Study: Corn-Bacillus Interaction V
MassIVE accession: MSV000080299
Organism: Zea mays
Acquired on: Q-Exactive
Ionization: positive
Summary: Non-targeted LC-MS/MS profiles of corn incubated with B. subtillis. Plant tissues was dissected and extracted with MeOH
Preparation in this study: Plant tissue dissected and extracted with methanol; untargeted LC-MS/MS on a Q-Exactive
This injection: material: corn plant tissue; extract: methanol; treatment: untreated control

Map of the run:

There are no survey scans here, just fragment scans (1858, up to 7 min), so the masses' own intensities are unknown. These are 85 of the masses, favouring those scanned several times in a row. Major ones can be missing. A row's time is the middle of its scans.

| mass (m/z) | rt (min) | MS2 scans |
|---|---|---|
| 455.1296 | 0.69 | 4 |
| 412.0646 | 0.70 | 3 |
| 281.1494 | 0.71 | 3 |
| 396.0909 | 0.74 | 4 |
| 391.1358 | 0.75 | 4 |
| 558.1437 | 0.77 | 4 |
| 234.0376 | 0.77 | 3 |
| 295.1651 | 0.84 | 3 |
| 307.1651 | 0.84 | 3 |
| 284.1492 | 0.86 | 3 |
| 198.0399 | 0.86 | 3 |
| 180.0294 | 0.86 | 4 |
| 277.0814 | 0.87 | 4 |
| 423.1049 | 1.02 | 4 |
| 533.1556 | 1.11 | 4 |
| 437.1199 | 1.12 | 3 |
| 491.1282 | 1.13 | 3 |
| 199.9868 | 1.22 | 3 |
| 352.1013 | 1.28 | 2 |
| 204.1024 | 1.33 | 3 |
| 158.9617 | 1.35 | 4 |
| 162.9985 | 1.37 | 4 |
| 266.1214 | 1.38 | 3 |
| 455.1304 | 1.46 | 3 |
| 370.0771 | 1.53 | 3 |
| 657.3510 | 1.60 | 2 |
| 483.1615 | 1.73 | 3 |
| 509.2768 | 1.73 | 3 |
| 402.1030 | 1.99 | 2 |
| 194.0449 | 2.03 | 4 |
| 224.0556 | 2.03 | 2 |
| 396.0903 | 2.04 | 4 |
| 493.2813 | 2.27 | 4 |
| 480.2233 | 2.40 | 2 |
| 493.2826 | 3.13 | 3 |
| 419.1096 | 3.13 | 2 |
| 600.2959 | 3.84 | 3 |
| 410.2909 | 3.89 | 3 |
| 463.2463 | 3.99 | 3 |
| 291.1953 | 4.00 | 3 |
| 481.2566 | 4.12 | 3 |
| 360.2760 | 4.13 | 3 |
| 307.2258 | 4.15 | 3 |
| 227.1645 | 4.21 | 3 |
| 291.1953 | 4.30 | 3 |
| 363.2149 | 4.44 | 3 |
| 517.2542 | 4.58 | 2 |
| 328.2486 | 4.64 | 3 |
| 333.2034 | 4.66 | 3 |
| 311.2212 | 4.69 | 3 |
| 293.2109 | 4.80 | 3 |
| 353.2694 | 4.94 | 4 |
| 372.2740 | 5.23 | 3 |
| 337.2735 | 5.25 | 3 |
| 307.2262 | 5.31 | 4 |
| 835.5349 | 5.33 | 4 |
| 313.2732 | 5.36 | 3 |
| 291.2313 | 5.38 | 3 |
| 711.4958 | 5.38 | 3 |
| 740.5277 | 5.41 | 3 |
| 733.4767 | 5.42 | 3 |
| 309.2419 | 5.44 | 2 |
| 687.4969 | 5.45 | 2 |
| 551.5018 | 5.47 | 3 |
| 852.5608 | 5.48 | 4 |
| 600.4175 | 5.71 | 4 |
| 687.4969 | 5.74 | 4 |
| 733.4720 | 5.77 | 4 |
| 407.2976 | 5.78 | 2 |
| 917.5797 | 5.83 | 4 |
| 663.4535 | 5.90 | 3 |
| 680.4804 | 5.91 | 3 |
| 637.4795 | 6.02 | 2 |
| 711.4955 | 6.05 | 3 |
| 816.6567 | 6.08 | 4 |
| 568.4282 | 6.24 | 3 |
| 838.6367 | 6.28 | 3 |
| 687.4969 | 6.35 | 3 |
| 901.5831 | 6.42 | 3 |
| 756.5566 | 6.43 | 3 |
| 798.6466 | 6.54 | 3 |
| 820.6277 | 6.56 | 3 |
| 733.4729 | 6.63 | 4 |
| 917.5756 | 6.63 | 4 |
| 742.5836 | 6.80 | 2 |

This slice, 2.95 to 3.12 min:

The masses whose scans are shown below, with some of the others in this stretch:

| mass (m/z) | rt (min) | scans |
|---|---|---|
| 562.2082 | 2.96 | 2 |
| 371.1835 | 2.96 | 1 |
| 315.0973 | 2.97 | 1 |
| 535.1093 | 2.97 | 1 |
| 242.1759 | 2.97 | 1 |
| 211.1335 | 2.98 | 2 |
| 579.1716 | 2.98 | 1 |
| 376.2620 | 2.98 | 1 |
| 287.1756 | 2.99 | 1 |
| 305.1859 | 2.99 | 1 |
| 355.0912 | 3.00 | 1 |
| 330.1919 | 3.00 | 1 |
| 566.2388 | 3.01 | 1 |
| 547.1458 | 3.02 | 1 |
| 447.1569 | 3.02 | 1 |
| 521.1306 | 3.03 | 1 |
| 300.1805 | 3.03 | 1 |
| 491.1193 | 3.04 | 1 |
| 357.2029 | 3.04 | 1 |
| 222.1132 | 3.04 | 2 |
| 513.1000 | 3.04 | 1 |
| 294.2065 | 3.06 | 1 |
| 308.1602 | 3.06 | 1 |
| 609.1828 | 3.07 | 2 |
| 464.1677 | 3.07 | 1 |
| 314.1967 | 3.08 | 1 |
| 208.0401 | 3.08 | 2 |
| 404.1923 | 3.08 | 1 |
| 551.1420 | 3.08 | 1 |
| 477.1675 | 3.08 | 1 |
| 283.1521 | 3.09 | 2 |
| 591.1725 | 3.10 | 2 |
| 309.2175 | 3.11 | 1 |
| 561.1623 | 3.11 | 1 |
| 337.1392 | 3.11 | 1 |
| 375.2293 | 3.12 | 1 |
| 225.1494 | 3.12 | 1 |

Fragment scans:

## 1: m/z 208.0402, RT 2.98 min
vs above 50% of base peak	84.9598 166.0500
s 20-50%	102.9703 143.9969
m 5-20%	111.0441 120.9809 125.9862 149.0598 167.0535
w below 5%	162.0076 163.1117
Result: Reads as calcium adduct ion (CaC7H10N3O2+). A better scan would help confirm this. Estimated probability 0.76.

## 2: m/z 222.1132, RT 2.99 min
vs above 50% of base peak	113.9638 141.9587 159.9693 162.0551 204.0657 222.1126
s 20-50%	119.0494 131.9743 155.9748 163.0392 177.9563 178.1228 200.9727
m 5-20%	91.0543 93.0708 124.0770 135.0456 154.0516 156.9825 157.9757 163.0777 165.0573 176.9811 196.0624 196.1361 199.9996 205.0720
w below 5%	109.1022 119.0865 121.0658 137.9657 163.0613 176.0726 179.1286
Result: The ion is C12H16NO3+. A better scan would help confirm this. Much of the strong signal is not assigned to this ion.

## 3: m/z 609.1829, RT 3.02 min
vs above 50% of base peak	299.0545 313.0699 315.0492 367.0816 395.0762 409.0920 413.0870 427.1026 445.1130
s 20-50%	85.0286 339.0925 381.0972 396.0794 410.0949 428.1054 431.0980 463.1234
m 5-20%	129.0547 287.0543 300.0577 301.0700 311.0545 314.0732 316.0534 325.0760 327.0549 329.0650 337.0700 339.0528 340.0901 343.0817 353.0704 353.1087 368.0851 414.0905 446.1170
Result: Ion C28H33O15+, likely [M+H]+ of C28H32O15; structure open. Estimated probability 0.99.
Peak assignments:
- m/z 85.0286 C4H5O2+
- m/z 129.0547 C6H9O3+
- m/z 287.0543 C15H11O6+
- m/z 299.0545 C16H11O6+
- m/z 301.0700 C16H13O6+
- m/z 311.0545 C17H11O6+
- m/z 313.0699 C17H13O6+
- m/z 315.0492 C16H11O7+
- m/z 325.0760 C11H17O11+
- m/z 327.0549 C10H15O12+
- m/z 329.0650 C17H13O7+
- m/z 337.0700 C19H13O6+
- m/z 339.0925 C12H19O11+
- m/z 343.0817 C18H15O7+
- m/z 353.0704 C12H17O12+
- m/z 353.1087 C13H21O11+
- m/z 367.0816 C20H15O7+
- m/z 381.0972 C21H17O7+
- m/z 413.0870 C21H17O9+
- m/z 427.1026 C22H19O9+
- m/z 431.0980 C21H19O10+
- m/z 445.1130 C22H21O10+
- m/z 463.1234 C22H23O11+

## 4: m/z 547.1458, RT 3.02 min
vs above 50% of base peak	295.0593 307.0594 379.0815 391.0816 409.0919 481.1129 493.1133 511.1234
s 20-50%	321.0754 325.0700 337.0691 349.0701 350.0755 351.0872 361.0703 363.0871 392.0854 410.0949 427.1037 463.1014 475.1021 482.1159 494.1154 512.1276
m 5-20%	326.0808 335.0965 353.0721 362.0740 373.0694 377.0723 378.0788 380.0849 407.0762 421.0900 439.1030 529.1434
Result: The ion is C26H27O13+. Estimated probability 1.00. Class: Flavonoids.
Peak assignments:
- m/z 295.0593 C17H11O5+
- m/z 307.0594 C18H11O5+
- m/z 321.0754 C19H13O5+
- m/z 325.0700 C18H13O6+
- m/z 335.0965 C13H19O10+
- m/z 337.0691 C19H13O6+
- m/z 349.0701 C20H13O6+
- m/z 351.0872 C20H15O6+
- m/z 353.0721 C12H17O12+
- m/z 363.0871 C21H15O6+
- m/z 377.0723 C14H17O12+
- m/z 378.0788 C14H18O12+•
- m/z 379.0815 C21H15O7+
- m/z 409.0919 C22H17O8+
- m/z 421.0900 C23H17O8+
- m/z 427.1037 C22H19O9+
- m/z 439.1030 C23H19O9+
- m/z 463.1014 C25H19O9+
- m/z 475.1021 C26H19O9+
- m/z 481.1129 C25H21O10+
- m/z 493.1133 C26H21O10+ loss of 3 H2O
- m/z 511.1234 C26H23O11+ loss of 2 H2O

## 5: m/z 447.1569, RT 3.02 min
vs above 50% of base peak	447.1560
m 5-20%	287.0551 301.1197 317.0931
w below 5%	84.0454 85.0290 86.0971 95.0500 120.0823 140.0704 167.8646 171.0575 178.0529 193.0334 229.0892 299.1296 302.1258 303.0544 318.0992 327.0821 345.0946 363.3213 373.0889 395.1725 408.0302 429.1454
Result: Ion C20H28N2NaO6S+, likely [M+Na]+ of C20H28N2O6S; structure open. A better scan would help confirm this. Estimated probability 0.71.
Peak assignments:
- m/z 84.0454 C4H6NO+
- m/z 85.0290 C4H5O2+
- m/z 86.0971 C5H12N+
- m/z 95.0500 C6H7O+
- m/z 140.0704 C7H10NO2+
- m/z 178.0529 C6H12NO3S+
- m/z 229.0892 C11H17O3S+
- m/z 287.0551 C10H16NaO6S+
- m/z 317.0931 C14H18N2NaO3S+
- m/z 429.1454 C20H26N2NaO5S+ loss of H2O
- m/z 447.1560 C20H28N2NaO6S+ (precursor)

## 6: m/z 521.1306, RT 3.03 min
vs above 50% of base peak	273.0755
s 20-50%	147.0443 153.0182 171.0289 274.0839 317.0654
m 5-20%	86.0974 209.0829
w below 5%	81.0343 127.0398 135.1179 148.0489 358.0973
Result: Tentatively O=C(O)CC(=O)OCC1OC(Oc2cc(O)c3c(c2)OC(c2ccc(O)cc2)CC3=O)C(O)C(O)C1O or a related isomer (C24H24O13, [M+H]+). Estimated probability 0.52. Class: Flavonoids.
Peak assignments:
- m/z 81.0343 C5H5O+
- m/z 127.0398 C6H7O3+
- m/z 147.0443 C9H7O2+
- m/z 153.0182 C7H5O4+
- m/z 171.0289 C7H7O5+
- m/z 273.0755 C15H13O5+
- m/z 274.0839 C15H14O5+•
- m/z 317.0654 C16H13O7+
Chance of each structure for C24H24O13 [M+H]+:
- O=C(O)CC(=O)OCC1OC(Oc2cc(O)c3c(c2)OC(c2ccc(O)cc2)CC3=O)C(O)C(O)C1O: 32%
- something else: 68%

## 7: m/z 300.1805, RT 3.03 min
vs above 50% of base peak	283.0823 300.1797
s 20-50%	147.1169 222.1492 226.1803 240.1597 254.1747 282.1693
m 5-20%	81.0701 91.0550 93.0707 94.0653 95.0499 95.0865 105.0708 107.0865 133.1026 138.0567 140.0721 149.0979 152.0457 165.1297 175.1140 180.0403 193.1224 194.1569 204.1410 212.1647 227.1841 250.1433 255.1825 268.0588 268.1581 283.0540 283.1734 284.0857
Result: Ion formula probably C15H26NO5+. Estimated probability 0.63.
Peak assignments:
- m/z 81.0701 C6H9+
- m/z 91.0550 C7H7+
- m/z 93.0707 C7H9+
- m/z 94.0653 C6H8N+
- m/z 95.0499 C6H7O+
- m/z 95.0865 C7H11+
- m/z 105.0708 C8H9+
- m/z 107.0865 C8H11+
- m/z 147.1169 C11H15+
- m/z 193.1224 C12H17O2+
- m/z 212.1647 C12H22NO2+ loss of C3H4O3
- m/z 222.1492 C13H20NO2+ loss of C2H6O3
- m/z 226.1803 C13H24NO2+ loss of C2H2O3
- m/z 240.1597 C13H22NO3+ loss of C2H4O2
- m/z 250.1433 C14H20NO3+
- m/z 254.1747 C14H24NO3+ loss of CH2O2
- m/z 282.1693 C15H24NO4+ loss of H2O
- m/z 300.1797 C15H26NO5+ (precursor)

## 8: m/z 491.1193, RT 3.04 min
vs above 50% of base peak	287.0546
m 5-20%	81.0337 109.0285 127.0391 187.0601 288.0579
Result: C23H22O12, [M+H]+: kaempferol-O-acetylhexoside or an isomer (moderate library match). c1(O)ccc(-c2oc3cc(O)cc(O)c3c(=O)c2OC2OC(COC(C)=O)C(O)C(O)C2O)cc1. (Phenylpropanoids and polyketides > Flavonoids).
Peak assignments:
- m/z 109.0285 C6H5O2+
- m/z 127.0391 C6H7O3+
- m/z 187.0601 C8H11O5+
- m/z 287.0546 C15H11O6+

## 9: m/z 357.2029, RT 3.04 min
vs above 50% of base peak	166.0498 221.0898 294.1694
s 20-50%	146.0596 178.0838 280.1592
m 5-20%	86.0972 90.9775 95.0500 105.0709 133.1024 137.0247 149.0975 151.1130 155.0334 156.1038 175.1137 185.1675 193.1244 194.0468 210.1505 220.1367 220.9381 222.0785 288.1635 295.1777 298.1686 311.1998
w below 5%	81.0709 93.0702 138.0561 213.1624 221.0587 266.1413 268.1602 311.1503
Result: Fragments with one fitting formula: 105.0709 C8H9+, 95.0500 C6H7O+, 86.0972 C5H12N+. Formula: undetermined. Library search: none.

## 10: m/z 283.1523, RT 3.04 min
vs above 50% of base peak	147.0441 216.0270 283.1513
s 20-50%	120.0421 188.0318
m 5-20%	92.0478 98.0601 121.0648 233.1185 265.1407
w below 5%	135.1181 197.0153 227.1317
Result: Ion formula probably C13H24NaO5+.

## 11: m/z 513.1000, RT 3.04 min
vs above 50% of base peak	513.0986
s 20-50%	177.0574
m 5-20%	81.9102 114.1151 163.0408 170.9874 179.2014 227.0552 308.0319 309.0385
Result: Elutes with scan 8, and together they fit one molecule, C23H22O12, as [M+H]+ there and [M+Na]+ here. That would make the ion C23H22NaO12+.

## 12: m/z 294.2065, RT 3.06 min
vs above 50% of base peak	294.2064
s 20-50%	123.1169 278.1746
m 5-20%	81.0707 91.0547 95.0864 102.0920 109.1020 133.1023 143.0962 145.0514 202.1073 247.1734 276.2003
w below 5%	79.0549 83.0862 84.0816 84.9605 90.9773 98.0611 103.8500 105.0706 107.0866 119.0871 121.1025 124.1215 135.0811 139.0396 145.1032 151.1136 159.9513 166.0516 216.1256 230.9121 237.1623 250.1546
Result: The ion is C17H28NO3+. Estimated probability 0.99.
Peak assignments:
- m/z 79.0549 C6H7+
- m/z 81.0707 C6H9+
- m/z 83.0862 C6H11+
- m/z 84.0816 C5H10N+
- m/z 91.0547 C7H7+
- m/z 95.0864 C7H11+
- m/z 102.0920 C5H12NO+
- m/z 105.0706 C8H9+
- m/z 109.1020 C8H13+
- m/z 123.1169 C9H15+
- m/z 133.1023 C10H13+
- m/z 135.0811 C9H11O+
- m/z 139.0396 C7H7O3+
- m/z 145.0514 C9H7NO+•
- m/z 278.1746 C16H24NO3+ loss of CH4
- m/z 294.2064 C17H28NO3+ (precursor)
Chance of each structure for C17H24O3 [M+NH4]+:
- Onchidal, C=C1CCCC(C)(C)C1CC=C(C=O)C=COC(C)=O: 21%
- something else: 79%

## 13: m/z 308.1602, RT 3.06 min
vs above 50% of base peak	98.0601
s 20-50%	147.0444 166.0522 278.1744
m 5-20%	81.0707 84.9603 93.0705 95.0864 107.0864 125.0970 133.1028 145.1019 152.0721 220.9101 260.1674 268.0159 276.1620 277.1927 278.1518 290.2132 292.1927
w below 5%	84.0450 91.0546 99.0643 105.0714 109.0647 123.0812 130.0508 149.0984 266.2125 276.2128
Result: Fragments with one fitting formula: 145.1019 C11H13+, 125.0970 C8H13O+, 107.0864 C8H11+, 95.0864 C7H11+, 93.0705 C7H9+, 81.0707 C6H9+. Formula: undetermined. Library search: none.

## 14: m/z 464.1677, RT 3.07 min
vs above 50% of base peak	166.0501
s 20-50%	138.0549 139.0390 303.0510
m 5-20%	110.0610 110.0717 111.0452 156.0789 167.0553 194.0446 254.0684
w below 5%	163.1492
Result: Fragments with one fitting formula: 110.0610 C6H8NO+. Formula candidates: C21H26N3O9+, score 0.12. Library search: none.

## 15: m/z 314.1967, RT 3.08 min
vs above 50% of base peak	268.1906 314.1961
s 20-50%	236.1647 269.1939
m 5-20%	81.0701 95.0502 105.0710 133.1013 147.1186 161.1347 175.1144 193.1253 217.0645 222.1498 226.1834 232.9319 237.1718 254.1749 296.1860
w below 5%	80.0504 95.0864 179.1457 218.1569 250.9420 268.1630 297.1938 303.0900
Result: Ion formula probably C16H28NO5+. Estimated probability 0.77.
Peak assignments:
- m/z 80.0504 C5H6N+
- m/z 81.0701 C6H9+
- m/z 95.0502 C6H7O+
- m/z 95.0864 C7H11+
- m/z 133.1013 C10H13+
- m/z 222.1498 C13H20NO2+ loss of C3H8O3
- m/z 236.1647 C14H22NO2+ loss of C2H6O3
- m/z 254.1749 C14H24NO3+ loss of C2H4O2
- m/z 268.1906 C15H26NO3+ loss of CH2O2
- m/z 296.1860 C16H26NO4+ loss of H2O
- m/z 314.1961 C16H28NO5+ (precursor)

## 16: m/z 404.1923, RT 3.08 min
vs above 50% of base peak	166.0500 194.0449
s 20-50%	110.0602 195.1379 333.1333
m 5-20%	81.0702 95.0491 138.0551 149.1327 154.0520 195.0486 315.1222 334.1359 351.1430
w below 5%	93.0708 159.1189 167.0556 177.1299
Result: The ion is C18H30NO9+. A better scan would help confirm this. Estimated probability 0.92.
Peak assignments:
- m/z 81.0702 C6H9+
- m/z 93.0708 C7H9+
- m/z 95.0491 C6H7O+
- m/z 149.1327 C11H17+
- m/z 166.0500 C8H8NO3+
- m/z 194.0449 C9H8NO4+
- m/z 195.1379 C12H19O2+
- m/z 315.1222 C18H19O5+
- m/z 333.1333 C18H21O6+
- m/z 351.1430 C18H23O7+ loss of 2 H2O + NH3

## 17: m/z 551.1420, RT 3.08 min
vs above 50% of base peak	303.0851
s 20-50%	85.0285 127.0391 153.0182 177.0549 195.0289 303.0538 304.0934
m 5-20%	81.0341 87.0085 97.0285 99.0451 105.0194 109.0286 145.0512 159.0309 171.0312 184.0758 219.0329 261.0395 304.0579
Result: Ion C25H27O14+, likely [M+H]+ of C25H26O14; structure open. A better scan would help confirm this. Estimated probability 0.79.
Peak assignments:
- m/z 81.0341 C5H5O+
- m/z 85.0285 C4H5O2+
- m/z 87.0085 C3H3O3+
- m/z 97.0285 C5H5O2+
- m/z 99.0451 C5H7O2+
- m/z 109.0286 C6H5O2+
- m/z 127.0391 C6H7O3+
- m/z 153.0182 C7H5O4+
- m/z 177.0549 C10H9O3+
- m/z 195.0289 C9H7O5+
- m/z 261.0395 C13H9O6+
- m/z 303.0851 C16H15O6+
- m/z 304.0934 C16H16O6+•
Chance of each structure for C25H26O14 [M+H]+:
- COc1ccc(C2CC(=O)c3c(O)cc(OC4OC(COC(=O)CC(=O)O)C(O)C(O)C4O)cc3O2)cc1O (in silico): 13%
- something else: 87%

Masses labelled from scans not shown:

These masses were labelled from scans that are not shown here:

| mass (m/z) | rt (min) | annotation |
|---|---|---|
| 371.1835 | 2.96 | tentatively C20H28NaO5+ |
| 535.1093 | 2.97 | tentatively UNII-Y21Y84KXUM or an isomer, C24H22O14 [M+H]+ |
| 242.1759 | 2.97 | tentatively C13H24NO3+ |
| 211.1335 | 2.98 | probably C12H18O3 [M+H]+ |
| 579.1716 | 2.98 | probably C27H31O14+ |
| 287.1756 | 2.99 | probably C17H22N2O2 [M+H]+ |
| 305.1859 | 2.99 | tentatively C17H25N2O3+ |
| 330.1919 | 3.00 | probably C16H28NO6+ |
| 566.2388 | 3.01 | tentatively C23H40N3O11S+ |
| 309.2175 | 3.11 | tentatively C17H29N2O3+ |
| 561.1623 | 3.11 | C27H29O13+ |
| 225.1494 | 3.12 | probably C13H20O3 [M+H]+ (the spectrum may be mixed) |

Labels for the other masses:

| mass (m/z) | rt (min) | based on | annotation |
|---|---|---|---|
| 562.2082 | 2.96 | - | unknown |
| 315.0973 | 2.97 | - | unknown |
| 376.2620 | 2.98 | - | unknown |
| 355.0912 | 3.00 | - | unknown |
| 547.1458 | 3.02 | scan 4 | C26H27O13+ |
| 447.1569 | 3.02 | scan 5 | probably C20H28N2O6S [M+Na]+ |
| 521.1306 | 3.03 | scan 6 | tentatively O=C(O)CC(=O)OCC1OC(Oc2cc(O)c3c(c2)OC(c2ccc(O)cc2)CC3=O)C(O)C(O)C1O or an isomer, C24H24O13 [M+H]+ |
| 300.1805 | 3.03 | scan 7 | tentatively C15H26NO5+ |
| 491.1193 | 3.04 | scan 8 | tentatively kaempferol-O-acetylhexoside or an isomer, C23H22O12 [M+H]+ |
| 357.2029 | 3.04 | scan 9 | unknown |
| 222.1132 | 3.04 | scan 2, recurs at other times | probably C12H16NO3+ (the spectrum may be mixed) (perhaps background, or a peak's tail) |
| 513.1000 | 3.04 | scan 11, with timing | probably [M+Na]+ of the molecule that gives 491.1193 (tentatively kaempferol-O-acetylhexoside or an isomer) |
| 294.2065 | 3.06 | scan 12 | C17H28NO3+ |
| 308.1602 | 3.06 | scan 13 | unknown |
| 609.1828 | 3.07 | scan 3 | probably C28H32O15 [M+H]+ |
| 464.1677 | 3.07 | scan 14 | unknown |
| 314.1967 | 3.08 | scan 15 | tentatively C16H28NO5+ |
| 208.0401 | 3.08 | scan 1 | probably a calcium adduct ion |
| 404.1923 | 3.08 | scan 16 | probably C18H30NO9+ |
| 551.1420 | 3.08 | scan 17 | probably C25H26O14 [M+H]+ |
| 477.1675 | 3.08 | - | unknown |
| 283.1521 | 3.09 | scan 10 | tentatively C13H24NaO5+ |
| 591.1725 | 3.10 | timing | probably [M+H-H2O]+ of the molecule that gives 609.1828 (C28H32O15) |
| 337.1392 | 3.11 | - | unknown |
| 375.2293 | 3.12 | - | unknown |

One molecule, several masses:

- At 3.04 min, 2 masses probably come from one molecule, tentatively kaempferol-O-acetylhexoside or an isomer (C23H22O12): 491.1193 [M+H]+ and 513.1000 [M+Na]+.
- At 3.07 min, 2 masses probably come from one molecule, C28H32O15: 609.1828 [M+H]+ and 591.1725 [M+H-H2O]+.